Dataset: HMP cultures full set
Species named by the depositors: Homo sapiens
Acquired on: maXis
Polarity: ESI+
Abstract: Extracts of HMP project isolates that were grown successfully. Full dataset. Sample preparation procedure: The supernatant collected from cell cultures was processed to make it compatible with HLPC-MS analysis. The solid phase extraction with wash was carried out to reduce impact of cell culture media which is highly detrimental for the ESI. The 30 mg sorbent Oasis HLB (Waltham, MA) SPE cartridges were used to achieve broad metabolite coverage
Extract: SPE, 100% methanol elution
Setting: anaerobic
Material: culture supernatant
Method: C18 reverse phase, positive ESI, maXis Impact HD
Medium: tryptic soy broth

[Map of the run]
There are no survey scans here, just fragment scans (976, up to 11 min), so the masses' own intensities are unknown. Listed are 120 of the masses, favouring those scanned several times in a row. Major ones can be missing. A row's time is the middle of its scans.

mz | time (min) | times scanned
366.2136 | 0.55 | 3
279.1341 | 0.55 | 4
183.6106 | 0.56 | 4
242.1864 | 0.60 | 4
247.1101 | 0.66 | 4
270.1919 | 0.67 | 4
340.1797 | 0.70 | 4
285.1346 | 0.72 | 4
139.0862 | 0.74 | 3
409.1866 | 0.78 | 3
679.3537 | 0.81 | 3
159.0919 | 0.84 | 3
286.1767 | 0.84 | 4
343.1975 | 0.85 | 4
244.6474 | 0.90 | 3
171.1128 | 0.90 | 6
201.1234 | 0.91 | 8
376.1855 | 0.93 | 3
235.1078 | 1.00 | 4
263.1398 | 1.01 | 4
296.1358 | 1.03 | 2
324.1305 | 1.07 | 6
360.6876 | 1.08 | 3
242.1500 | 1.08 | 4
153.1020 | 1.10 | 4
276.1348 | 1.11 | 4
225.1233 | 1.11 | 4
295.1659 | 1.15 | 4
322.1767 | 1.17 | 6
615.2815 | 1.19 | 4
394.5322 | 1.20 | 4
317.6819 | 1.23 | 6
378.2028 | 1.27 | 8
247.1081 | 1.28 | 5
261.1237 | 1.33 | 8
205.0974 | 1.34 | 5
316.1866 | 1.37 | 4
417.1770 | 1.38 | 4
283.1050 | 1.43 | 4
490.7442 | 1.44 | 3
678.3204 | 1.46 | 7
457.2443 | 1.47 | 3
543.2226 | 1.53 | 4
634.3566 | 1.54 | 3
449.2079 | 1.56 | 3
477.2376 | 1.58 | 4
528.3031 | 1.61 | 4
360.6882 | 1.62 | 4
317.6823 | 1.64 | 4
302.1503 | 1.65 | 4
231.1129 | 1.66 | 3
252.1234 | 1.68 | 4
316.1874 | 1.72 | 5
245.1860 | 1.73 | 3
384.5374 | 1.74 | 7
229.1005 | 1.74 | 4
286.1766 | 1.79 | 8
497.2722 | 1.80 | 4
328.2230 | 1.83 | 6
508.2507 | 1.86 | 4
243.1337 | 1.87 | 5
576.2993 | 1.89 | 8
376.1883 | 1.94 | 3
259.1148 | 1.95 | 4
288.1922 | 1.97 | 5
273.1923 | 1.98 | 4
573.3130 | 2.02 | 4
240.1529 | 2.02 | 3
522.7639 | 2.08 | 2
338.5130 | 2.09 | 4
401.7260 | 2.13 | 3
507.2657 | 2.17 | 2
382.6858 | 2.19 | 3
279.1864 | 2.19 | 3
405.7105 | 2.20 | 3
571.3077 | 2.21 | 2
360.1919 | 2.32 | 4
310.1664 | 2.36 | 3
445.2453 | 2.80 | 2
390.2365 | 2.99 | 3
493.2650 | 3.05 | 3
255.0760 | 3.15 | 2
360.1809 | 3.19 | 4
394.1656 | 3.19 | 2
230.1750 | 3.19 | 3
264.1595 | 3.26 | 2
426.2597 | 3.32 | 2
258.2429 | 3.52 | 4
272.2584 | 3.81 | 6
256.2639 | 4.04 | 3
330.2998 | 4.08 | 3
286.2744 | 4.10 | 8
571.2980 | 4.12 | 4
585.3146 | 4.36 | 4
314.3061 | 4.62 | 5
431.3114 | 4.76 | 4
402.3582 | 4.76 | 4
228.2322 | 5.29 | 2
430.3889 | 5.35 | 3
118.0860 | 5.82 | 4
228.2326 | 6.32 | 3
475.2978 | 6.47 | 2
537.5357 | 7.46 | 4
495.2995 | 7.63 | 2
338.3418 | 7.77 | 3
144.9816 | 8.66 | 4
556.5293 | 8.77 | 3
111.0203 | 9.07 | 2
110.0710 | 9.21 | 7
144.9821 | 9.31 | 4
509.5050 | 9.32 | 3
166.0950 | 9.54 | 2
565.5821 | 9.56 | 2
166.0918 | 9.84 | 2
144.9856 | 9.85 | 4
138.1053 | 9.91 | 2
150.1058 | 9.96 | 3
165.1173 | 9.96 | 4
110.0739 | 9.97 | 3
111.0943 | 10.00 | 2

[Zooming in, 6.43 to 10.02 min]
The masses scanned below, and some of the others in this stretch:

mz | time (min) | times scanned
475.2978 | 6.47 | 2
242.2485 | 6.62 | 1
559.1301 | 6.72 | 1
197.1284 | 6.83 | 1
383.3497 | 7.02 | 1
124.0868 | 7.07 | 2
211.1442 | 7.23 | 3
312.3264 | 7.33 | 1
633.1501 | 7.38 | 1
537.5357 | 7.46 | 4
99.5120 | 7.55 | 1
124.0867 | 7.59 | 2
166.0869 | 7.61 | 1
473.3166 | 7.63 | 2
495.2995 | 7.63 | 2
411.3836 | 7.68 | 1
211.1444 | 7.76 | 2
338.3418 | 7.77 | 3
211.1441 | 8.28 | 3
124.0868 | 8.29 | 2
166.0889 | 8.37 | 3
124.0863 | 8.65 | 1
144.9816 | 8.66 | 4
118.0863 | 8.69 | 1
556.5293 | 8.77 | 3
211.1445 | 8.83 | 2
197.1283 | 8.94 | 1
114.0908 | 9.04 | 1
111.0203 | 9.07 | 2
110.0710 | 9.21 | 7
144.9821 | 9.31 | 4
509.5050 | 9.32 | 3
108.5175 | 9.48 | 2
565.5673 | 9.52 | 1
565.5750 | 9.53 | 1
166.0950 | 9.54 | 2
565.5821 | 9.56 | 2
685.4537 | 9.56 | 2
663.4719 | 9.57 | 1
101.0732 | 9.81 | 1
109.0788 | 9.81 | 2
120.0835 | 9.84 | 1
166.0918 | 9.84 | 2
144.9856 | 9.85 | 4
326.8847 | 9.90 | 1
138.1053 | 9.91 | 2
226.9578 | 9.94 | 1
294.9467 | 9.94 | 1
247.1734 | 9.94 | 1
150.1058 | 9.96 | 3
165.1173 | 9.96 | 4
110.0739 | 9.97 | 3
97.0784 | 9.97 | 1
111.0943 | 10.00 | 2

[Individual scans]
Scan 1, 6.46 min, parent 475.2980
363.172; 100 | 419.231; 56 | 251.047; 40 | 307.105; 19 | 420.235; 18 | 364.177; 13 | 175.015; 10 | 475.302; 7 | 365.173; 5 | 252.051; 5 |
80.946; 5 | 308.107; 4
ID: Tentatively bis(2,4-ditert-butylphenyl) hydrogen phosphate, CC(C)(C)c1ccc(OP(=O)(O)Oc2ccc(C(C)(C)C)cc2C(C)(C)C)c(C(C)(C)C)c1 (C28H43O4P, [M+H]+). (p = 0.51). Likely class: Organic phosphoric acids and derivatives.
Possible structures for C28H43O4P [M+H]+ (probability):
- bis(2,4-ditert-butylphenyl) hydrogen phosphate, CC(C)(C)c1ccc(OP(=O)(O)Oc2ccc(C(C)(C)C)cc2C(C)(C)C)c(C(C)(C)C)c1: 51%
- not listed: 49%
Peak formulas, by exact mass:
- 175.015: C6H8O4P+
- 363.172: C20H28O4P+ (loss of C8H16)
- 419.231: C24H36O4P+ (loss of C4H8)

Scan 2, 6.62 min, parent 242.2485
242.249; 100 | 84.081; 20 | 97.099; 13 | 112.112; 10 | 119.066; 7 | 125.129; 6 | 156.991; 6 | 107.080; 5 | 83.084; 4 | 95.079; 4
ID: By mass alone: 112.112 C7H14N+, 84.081 C5H10N+. Often a marker: 84.081 (lysine or pipecolate immonium); isomers are possible.

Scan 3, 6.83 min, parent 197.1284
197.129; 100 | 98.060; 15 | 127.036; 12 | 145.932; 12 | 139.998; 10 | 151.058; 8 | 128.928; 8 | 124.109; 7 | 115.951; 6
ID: C10H17N2O2+; most likely C10H16N2O2 as [M+H]+. No structure assigned.

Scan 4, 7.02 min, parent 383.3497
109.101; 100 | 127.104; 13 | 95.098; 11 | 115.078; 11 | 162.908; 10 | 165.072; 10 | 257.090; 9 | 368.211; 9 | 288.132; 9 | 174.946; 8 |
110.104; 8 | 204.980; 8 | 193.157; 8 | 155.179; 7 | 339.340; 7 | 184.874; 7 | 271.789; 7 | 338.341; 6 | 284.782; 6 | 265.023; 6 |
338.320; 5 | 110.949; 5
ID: Ion formula C24H47O3+; adduct and structure open. A better scan would help confirm this. (p = 0.96).
Peak formulas, by exact mass:
- 109.101: C8H13+
- 155.179: C11H23+
- 193.157: C13H21O+

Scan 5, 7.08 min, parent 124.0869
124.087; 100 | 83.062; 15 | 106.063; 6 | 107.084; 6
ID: Ion formula C6H10N3+; adduct and structure open.

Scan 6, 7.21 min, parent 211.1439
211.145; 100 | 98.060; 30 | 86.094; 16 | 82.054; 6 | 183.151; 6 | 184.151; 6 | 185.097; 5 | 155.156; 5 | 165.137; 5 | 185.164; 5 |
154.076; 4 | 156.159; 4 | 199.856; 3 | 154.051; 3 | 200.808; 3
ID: C11H19N2O2+; most likely C11H18N2O2 as [M+H]+. No structure assigned.

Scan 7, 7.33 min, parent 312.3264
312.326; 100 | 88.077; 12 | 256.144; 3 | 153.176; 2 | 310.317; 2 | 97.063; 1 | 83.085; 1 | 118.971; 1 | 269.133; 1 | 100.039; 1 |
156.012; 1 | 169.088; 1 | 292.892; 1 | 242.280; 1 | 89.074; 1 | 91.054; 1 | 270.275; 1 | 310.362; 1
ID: Ion formula probably C20H42NO+.

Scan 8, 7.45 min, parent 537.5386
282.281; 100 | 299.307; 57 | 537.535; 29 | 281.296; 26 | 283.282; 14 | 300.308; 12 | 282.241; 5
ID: Ion formula C34H69N2O2+; adduct and structure open. A better scan would help confirm this.

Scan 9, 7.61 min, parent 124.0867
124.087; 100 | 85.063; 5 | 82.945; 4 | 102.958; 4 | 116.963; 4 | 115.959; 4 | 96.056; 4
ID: C6H10N3+; most likely C6H9N3 as [M+H]+. No structure assigned.

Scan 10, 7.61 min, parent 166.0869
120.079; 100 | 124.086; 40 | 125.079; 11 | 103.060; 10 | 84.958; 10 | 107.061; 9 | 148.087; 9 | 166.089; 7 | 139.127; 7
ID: Likely Phenylalanine, NC(Cc1ccccc1)C(=O)O (C9H11NO2, [M+H]+). (p = 0.89). Likely class: Carboxylic acids and derivatives.
Possible structures for C9H11NO2 [M+H]+ (probability):
- Phenylalanine, NC(Cc1ccccc1)C(=O)O: 89%
- not listed: 11%
Peak formulas, by exact mass:
- 120.079: C8H10N+ phenylalanine immonium

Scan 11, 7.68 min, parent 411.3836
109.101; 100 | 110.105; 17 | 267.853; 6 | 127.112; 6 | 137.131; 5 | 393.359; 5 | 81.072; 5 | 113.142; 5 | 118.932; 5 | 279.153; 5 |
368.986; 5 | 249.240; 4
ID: C26H51O3+; most likely C26H50O3 as [M+H]+. No structure assigned. A better scan would help confirm this. (p = 0.72).
Possible structures for C26H50O3 [M+H]+ (probability):
- 4-(oxolan-2-yl)butan-2-yl octadecanoate, CCCCCCCCCCCCCCCCCC(=O)OC(C)CCC1CCCO1: 8%
- octyl (Z,12R)-12-hydroxyoctadec-9-enoate, CCCCCCCCOC(=O)CCCCCCCC=CCC(O)CCCCCC: 7%
- not listed: 85%
Peak formulas, by exact mass:
- 109.101: C8H13+
- 127.112: C8H15O+

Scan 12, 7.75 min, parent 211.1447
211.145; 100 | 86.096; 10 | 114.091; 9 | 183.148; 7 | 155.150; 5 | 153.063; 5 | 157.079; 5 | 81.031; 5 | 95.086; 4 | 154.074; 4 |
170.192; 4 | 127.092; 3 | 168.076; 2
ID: Tentatively Cyclo(proline-leucine), CC(C)CC1NC(=O)C2CCCN2C1=O or a related isomer (C11H18N2O2, [M+H]+). (p = 0.63). Likely class: Carboxylic acids and derivatives.
Possible structures for C11H18N2O2 [M+H]+ (probability):
- Cyclo(proline-leucine), CC(C)CC1NC(=O)C2CCCN2C1=O: 43%
- CCCCC1NC(=O)C2CCCN2C1=O: 10%
- not listed: 47%
Peak formulas, by exact mass:
- 86.096: C5H12N+ (loss of C6H7NO2)
- 95.086: C7H11+ (loss of C4H8N2O2)
- 114.091: C6H12NO+ (loss of C5H7NO)
- 154.074: C7H10N2O2+•
- 183.148: C10H19N2O+ (loss of CO)
- 211.145: C11H19N2O2+ (precursor)

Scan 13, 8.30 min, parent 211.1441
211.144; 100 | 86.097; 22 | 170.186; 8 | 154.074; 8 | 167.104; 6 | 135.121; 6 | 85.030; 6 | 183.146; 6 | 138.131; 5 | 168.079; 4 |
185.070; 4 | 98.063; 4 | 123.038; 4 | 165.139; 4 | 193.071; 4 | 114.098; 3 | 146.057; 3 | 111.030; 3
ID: C11H19N2O2+; most likely C11H18N2O2 as [M+H]+. No structure assigned.

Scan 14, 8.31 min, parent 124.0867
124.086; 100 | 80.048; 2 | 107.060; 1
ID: C6H10N3+; most likely C6H9N3 as [M+H]+. No structure assigned. A better scan would help confirm this. (p = 0.87).
Possible structures for C6H9N3 [M+H]+ (probability):
- benzene-1,2,4-triamine, Nc1ccc(N)c(N)c1: 34%
- benzene-1,2,3-triamine, Nc1cccc(N)c1N: 6%
- not listed: 60%
Peak formulas, by exact mass:
- 80.048: C5H6N+ (loss of CH4N2)
- 107.060: C6H7N2+ (loss of NH3)
- 124.086: C6H10N3+ (precursor)

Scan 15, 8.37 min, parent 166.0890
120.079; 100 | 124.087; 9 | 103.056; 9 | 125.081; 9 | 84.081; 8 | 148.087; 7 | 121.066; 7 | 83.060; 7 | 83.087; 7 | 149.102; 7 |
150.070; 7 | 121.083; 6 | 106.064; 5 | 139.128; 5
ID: By mass alone: 121.066 C8H9O+.

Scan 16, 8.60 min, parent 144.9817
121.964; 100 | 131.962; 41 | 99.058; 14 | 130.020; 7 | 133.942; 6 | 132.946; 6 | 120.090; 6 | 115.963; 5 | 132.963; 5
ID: Ion formula probably C2H7ClO3P+. A better scan would help confirm this. Some main peaks are unassigned, so the spectrum may be mixed.

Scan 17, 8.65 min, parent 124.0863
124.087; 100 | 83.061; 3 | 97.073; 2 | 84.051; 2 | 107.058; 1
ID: Ion formula C6H10N3+; adduct and structure open.

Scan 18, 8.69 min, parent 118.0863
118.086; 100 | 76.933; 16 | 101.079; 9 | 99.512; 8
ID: Ion formula probably C5H12NO2+. A better scan would help confirm this.

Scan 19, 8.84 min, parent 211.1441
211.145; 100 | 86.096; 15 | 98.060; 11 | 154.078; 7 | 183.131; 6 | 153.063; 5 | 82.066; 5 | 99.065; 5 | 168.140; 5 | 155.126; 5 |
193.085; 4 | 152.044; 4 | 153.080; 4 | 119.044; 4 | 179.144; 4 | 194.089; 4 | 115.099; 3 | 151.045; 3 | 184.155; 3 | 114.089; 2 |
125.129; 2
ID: C11H19N2O2+; most likely C11H18N2O2 as [M+H]+. No structure assigned.

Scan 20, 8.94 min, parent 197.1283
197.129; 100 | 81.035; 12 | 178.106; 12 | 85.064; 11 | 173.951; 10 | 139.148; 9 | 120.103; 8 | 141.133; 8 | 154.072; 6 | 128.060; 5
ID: Ion formula probably C10H17N2O2+.

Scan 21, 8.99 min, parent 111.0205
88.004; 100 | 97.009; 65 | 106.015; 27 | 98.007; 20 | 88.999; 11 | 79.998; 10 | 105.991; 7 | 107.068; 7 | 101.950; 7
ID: Ion formula probably C2H8O3P+. A better scan would help confirm this. Some main peaks are unassigned, so the spectrum may be mixed.

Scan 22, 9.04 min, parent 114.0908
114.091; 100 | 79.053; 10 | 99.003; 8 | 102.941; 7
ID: Ion formula probably C6H12NO+.

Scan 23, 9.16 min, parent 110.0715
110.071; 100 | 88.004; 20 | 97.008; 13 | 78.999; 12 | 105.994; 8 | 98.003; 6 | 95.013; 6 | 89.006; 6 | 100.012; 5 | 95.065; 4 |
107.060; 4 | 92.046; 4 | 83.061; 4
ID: Ion formula probably C5H8N3+.

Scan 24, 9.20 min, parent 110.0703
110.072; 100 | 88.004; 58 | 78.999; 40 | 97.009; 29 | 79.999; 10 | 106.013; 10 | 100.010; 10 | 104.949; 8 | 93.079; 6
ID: Ion formula probably C5H8N3+. A better scan would help confirm this. Some main peaks are unassigned, so the spectrum may be mixed.

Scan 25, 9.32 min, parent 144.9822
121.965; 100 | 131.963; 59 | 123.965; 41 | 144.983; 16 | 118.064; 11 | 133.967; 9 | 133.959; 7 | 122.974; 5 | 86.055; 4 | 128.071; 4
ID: Likely inorganic or metal-containing ion. (p = 0.80)

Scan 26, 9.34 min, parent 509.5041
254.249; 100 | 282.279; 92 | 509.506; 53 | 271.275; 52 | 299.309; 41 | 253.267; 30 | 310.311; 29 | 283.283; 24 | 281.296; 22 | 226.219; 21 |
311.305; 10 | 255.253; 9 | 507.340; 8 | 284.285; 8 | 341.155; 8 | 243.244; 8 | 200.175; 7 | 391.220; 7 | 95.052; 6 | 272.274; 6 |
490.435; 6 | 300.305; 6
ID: Ion formula probably C32H65N2O2+. A better scan would help confirm this.

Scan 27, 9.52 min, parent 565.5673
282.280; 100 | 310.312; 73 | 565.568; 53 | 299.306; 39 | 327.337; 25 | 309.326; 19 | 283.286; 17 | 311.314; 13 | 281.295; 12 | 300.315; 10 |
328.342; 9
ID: Likely N-[2-(hexadecanoylamino)ethyl]octadecanamide, CCCCCCCCCCCCCCCCCC(=O)NCCNC(=O)CCCCCCCCCCCCCCC or a close isomer (C36H72N2O2, [M+H]+). (p = 0.72). Likely class: Fatty Acyls.
Peak formulas, by exact mass:
- 281.295: C18H37N2+
- 282.280: C18H36NO+
- 299.306: C18H39N2O+
- 309.326: C20H41N2+
- 310.312: C20H40NO+
- 327.337: C20H43N2O+
- 565.568: C36H73N2O2+ (precursor)

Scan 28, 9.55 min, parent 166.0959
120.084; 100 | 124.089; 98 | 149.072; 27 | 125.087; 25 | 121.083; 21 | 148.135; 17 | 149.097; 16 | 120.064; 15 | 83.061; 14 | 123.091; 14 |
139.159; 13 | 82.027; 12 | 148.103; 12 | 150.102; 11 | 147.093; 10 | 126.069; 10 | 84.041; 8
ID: Mass differences fit HNCO to 123.091. By mass alone: 123.091 C7H11N2+, 83.061 C4H7N2+.

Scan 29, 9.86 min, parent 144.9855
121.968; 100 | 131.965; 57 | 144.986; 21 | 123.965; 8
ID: Likely inorganic or metal-containing ion. A better scan would help confirm this. (p = 0.66)

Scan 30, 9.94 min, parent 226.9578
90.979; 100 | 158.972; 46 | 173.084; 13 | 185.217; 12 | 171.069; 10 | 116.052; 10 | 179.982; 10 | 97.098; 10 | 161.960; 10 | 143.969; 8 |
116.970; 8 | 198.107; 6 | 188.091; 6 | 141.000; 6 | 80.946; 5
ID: Likely inorganic or metal-containing ion. A better scan would help confirm this. (p = 0.75)

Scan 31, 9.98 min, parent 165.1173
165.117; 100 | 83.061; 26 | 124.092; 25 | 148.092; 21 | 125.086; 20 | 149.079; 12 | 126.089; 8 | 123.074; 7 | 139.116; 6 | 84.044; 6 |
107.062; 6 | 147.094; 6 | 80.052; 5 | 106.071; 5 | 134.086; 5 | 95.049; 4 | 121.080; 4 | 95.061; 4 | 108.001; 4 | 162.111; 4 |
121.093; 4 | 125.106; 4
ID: Possibly a dimer of the ion at 83.061.

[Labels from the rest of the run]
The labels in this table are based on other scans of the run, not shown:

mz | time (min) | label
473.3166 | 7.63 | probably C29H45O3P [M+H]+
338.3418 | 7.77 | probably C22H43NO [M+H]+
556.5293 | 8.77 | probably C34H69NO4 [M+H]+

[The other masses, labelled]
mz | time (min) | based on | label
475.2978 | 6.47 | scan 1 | tentatively bis(2,4-ditert-butylphenyl) hydrogen phosphate, C28H43O4P [M+H]+, usually a lab contaminant
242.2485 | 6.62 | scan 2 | no label
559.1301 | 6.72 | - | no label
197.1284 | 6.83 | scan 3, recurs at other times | probably C10H16N2O2 [M+H]+ (perhaps background, or a peak's tail)
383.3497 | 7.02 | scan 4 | probably C24H47O3+
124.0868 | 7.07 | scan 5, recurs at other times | probably C6H10N3+ (perhaps background, or a peak's tail)
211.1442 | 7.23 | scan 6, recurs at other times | probably C11H18N2O2 [M+H]+ (perhaps background, or a peak's tail)
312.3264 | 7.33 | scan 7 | tentatively C20H42NO+
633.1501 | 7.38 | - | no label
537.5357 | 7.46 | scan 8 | probably C34H69N2O2+
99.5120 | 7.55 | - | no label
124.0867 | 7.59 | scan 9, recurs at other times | probably C6H9N3 [M+H]+ (perhaps background, or a peak's tail)
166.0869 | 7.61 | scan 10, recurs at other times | likely Phenylalanine, C9H11NO2 [M+H]+ (perhaps background, or a peak's tail)
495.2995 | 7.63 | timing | probably [M+Na]+ of the molecule that gives 473.3166 (C29H45O3P)
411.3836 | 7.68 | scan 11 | probably C26H50O3 [M+H]+
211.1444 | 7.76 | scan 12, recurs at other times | tentatively Cyclo(proline-leucine) or an isomer, C11H18N2O2 [M+H]+ (perhaps background, or a peak's tail)
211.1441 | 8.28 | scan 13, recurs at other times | probably C11H18N2O2 [M+H]+ (perhaps background, or a peak's tail)
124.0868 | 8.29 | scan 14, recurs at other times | probably C6H9N3 [M+H]+ (perhaps background, or a peak's tail)
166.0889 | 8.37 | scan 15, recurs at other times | no label (perhaps background, or a peak's tail)
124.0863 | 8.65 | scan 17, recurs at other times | probably C6H10N3+ (perhaps background, or a peak's tail)
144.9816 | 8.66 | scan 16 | tentatively C2H7ClO3P+ (the spectrum may be mixed)
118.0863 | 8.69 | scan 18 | tentatively C5H12NO2+
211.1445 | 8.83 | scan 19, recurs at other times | probably C11H18N2O2 [M+H]+ (perhaps background, or a peak's tail)
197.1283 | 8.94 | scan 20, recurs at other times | tentatively C10H17N2O2+ (perhaps background, or a peak's tail)
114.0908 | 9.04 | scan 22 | tentatively C6H12NO+
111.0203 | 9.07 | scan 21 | tentatively C2H8O3P+ (the spectrum may be mixed)
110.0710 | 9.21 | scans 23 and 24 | tentatively C5H8N3+
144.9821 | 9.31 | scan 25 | probably an inorganic or metal-containing ion
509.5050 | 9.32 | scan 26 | tentatively C32H65N2O2+
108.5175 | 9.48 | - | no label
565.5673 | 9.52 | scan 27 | likely N-[2-(hexadecanoylamino)ethyl]octadecanamide or an isomer, C36H72N2O2 [M+H]+, usually a lab contaminant
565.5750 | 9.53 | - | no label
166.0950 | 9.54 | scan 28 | no label
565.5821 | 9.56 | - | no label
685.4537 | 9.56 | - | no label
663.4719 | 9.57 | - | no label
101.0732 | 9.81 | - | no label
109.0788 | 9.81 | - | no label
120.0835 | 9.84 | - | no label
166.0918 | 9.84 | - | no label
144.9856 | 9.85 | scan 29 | probably an inorganic or metal-containing ion
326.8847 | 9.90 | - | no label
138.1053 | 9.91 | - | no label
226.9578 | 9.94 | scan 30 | probably an inorganic or metal-containing ion
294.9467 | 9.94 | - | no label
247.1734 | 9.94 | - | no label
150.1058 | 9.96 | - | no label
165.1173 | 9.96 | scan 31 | no label
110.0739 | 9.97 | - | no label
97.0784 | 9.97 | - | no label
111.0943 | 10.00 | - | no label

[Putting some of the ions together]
- At 7.63 min, 2 masses probably come from one molecule, C29H45O3P: 473.3166 [M+H]+ and 495.2995 [M+Na]+.